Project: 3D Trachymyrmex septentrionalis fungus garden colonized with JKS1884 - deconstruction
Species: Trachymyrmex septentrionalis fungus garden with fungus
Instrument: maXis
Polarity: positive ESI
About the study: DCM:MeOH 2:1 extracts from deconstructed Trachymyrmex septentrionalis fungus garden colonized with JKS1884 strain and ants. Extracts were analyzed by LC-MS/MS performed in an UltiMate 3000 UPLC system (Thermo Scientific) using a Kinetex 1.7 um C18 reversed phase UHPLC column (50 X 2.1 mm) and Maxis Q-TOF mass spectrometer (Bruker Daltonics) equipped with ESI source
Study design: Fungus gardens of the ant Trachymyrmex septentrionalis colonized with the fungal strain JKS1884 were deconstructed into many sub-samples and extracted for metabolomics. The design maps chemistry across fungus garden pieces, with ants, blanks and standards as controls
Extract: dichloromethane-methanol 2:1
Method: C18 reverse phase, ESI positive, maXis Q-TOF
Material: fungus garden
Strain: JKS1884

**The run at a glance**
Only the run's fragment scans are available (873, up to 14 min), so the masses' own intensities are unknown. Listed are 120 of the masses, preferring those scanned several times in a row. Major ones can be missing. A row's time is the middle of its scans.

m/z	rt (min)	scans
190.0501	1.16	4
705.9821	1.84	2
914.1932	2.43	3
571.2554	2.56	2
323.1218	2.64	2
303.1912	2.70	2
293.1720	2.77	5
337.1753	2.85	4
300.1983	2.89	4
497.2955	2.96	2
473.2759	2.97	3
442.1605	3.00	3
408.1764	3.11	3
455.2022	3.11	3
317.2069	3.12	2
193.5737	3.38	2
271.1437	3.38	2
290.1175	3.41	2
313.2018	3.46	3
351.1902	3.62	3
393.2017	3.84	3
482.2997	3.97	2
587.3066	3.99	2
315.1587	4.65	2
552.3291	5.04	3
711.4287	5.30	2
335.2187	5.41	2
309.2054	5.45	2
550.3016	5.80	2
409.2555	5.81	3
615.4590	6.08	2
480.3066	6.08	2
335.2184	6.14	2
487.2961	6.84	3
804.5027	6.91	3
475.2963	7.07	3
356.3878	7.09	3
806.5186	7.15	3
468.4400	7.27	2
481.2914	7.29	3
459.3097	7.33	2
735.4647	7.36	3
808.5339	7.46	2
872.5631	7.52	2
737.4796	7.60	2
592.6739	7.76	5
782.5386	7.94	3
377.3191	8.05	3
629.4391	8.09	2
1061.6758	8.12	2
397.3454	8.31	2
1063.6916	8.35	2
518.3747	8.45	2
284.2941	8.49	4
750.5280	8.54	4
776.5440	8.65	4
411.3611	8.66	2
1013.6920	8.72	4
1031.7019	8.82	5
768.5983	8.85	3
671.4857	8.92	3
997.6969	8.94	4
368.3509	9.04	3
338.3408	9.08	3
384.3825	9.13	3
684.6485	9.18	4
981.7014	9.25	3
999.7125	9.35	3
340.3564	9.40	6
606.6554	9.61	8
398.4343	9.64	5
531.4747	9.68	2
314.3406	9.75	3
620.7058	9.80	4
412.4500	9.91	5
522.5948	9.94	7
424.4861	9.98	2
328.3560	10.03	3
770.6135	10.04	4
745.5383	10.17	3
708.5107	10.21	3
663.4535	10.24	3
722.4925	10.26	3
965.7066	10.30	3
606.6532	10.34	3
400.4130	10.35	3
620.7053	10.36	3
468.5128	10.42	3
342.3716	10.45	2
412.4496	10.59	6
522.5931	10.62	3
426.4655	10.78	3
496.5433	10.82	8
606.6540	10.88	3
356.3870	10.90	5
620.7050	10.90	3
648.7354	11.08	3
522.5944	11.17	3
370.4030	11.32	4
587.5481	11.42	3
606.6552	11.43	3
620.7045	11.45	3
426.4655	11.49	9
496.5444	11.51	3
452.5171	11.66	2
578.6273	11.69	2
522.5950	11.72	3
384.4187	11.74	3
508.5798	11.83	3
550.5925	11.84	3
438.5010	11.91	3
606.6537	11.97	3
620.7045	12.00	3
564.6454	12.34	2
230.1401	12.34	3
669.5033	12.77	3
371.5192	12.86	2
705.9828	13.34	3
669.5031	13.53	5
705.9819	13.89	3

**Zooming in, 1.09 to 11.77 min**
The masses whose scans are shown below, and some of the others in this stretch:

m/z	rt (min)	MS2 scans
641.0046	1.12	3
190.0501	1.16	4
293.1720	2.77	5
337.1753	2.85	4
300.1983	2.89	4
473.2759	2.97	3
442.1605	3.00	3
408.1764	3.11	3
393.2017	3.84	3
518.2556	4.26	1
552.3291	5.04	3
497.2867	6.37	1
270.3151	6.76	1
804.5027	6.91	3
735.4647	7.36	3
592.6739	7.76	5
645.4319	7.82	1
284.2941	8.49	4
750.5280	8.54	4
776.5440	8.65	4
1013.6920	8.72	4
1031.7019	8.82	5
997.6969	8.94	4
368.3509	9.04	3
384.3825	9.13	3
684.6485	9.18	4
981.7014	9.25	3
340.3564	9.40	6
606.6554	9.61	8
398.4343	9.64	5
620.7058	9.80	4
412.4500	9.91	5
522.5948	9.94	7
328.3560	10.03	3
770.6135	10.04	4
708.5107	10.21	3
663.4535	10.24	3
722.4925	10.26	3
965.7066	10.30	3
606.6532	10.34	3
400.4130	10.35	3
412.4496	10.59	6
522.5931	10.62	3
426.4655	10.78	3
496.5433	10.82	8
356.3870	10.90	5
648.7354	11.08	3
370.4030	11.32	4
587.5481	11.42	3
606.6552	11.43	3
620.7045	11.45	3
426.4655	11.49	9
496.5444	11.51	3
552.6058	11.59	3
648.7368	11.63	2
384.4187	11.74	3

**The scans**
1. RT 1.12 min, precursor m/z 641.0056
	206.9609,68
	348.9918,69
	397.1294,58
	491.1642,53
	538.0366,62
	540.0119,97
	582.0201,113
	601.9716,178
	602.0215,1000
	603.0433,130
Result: Candidate ion formulas, none certain: C22H20NaO17P2+, score 0.19.

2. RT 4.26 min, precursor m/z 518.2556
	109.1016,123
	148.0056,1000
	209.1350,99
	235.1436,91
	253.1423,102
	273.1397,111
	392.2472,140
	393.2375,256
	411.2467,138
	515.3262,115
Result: The ion is C26H41NNaO6S+. This scan alone may not settle the call. Confidence 0.93.

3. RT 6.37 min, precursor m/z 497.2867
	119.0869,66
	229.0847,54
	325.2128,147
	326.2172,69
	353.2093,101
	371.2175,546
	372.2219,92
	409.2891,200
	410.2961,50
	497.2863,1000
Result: Ion formula probably C28H42NaO6+. This scan alone may not settle the call.

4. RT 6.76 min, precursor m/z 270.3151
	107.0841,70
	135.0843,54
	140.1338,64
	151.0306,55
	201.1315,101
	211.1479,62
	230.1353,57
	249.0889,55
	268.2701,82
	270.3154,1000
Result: Ion formula probably C18H40N+.

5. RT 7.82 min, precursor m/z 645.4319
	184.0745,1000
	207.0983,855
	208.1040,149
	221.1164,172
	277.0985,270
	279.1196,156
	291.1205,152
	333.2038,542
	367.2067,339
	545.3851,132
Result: Unassigned.

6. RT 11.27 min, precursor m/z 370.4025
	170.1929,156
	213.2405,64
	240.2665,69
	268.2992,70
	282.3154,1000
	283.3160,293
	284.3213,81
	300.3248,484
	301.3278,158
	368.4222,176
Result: Ion formula probably C24H52NO+. This scan alone may not settle the call.

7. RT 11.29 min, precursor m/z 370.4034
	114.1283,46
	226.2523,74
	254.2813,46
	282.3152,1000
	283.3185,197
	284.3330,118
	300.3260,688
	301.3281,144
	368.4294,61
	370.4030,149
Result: Ion formula probably C24H52NO+. This scan alone may not settle the call. Confidence 0.76.

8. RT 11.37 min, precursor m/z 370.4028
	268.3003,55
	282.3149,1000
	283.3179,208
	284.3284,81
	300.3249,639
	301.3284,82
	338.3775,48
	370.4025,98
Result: Ion formula probably C24H52NO+. This scan alone may not settle the call.

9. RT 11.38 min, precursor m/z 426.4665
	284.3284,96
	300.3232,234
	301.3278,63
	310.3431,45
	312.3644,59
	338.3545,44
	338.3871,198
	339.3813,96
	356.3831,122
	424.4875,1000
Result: The ion is C28H60NO+. This scan alone may not settle the call. Some main peaks are unassigned, so the spectrum may be mixed.

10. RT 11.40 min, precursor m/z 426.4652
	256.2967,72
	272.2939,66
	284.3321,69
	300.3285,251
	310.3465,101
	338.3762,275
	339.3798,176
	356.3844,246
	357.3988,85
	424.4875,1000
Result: Ion formula probably C28H60NO+. This scan alone may not settle the call. Some main peaks are unassigned, so the spectrum may be mixed.

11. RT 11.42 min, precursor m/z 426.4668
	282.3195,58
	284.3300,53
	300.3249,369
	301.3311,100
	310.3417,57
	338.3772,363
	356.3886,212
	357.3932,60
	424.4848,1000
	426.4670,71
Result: Ion formula probably C28H60NO+. This scan alone may not settle the call.

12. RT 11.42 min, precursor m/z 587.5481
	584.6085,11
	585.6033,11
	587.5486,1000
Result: The ion is C36H72N2NaO2+. Another ion of the same compound would help confirm this.

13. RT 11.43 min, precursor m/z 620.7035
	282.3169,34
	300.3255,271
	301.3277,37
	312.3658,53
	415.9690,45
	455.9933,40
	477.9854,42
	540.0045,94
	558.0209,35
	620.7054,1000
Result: Reads as inorganic or metal-containing ion. This scan alone may not settle the call. Confidence 0.77.

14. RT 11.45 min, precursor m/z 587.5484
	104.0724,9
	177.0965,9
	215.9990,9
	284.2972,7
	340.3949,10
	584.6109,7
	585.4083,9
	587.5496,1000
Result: The ion is C36H72N2NaO2+. Another ion of the same compound would help confirm this.

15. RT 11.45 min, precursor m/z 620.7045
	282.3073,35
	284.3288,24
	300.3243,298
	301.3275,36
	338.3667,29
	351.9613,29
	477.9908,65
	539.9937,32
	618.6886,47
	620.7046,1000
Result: Reads as inorganic or metal-containing ion. This scan alone may not settle the call. Confidence 0.78.

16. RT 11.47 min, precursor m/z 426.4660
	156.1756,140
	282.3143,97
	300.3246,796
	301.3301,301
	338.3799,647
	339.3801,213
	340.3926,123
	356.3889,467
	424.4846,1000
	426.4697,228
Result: Ion formula probably C28H60NO+. This scan alone may not settle the call.

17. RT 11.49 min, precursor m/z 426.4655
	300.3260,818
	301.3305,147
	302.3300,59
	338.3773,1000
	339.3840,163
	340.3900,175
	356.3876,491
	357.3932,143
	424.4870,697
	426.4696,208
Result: Ion formula probably C28H60NO+. This scan alone may not settle the call.

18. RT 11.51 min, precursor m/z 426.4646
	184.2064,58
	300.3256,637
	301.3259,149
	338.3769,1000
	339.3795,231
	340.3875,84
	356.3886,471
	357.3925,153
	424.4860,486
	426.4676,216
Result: Ion formula probably C28H60NO+. This scan alone may not settle the call.

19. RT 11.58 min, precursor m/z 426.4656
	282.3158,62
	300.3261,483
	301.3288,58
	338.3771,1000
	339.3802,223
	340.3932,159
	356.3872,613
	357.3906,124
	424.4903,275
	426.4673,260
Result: Ion formula probably C28H60NO+. This scan alone may not settle the call.

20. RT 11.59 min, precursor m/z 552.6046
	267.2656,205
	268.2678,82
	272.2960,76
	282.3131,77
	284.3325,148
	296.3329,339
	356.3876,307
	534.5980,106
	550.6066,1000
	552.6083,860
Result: The ion is C37H78NO+. This scan alone may not settle the call.

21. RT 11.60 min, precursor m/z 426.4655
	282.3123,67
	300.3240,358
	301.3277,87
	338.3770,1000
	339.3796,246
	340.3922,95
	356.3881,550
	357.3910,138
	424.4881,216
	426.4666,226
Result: Ion formula probably C28H60NO+. This scan alone may not settle the call.

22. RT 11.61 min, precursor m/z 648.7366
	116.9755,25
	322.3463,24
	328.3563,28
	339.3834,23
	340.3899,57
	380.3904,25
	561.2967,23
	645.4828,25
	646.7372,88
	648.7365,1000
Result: Ion formula probably C45H94N+.

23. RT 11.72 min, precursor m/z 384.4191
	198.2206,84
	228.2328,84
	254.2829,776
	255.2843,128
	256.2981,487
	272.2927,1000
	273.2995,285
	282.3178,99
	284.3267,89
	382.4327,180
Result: The ion is C25H54NO+. This scan alone may not settle the call.

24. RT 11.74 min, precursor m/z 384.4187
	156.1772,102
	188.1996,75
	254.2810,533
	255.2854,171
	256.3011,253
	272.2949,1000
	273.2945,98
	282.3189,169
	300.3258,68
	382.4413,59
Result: The ion is C25H54NO+. This scan alone may not settle the call. Confidence 0.94.

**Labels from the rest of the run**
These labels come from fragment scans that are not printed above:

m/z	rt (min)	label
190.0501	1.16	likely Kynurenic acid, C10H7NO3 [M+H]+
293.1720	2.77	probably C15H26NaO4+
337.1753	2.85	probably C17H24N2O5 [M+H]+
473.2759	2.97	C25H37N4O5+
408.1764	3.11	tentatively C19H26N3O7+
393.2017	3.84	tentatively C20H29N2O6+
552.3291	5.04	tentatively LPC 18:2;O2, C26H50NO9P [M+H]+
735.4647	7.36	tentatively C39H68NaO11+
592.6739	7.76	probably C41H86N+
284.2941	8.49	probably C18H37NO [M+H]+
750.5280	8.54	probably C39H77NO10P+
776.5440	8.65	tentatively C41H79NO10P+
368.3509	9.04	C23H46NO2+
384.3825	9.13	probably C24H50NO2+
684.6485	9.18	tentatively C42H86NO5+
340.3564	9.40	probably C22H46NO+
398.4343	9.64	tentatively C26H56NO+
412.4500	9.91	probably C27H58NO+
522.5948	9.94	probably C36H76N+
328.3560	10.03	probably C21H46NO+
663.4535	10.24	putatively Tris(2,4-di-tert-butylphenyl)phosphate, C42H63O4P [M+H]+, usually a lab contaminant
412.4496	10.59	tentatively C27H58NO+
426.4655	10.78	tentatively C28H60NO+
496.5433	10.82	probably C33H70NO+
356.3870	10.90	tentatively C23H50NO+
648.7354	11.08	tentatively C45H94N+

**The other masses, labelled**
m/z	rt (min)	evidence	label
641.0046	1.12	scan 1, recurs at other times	unlabelled (perhaps background, or a peak's tail)
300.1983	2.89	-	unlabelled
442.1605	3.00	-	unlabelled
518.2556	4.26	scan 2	probably C26H41NNaO6S+
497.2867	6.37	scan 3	tentatively C28H42NaO6+
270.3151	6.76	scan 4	tentatively C18H40N+
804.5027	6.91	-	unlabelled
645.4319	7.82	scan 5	unlabelled
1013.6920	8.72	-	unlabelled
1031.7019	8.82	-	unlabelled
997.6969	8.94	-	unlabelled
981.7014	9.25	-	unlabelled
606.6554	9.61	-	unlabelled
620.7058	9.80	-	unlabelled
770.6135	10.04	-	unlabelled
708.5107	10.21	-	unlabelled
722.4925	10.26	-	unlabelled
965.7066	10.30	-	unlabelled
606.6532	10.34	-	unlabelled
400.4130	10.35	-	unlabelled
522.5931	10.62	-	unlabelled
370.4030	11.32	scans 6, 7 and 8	tentatively C24H52NO+
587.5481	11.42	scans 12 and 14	probably C36H72N2NaO2+
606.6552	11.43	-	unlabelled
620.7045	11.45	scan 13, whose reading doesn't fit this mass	unlabelled
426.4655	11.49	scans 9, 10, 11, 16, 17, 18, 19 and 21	probably C28H60NO+ (the spectrum may be mixed)
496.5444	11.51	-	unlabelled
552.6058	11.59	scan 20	probably C37H78NO+
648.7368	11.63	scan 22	tentatively C45H94N+
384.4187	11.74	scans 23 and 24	probably C25H54NO+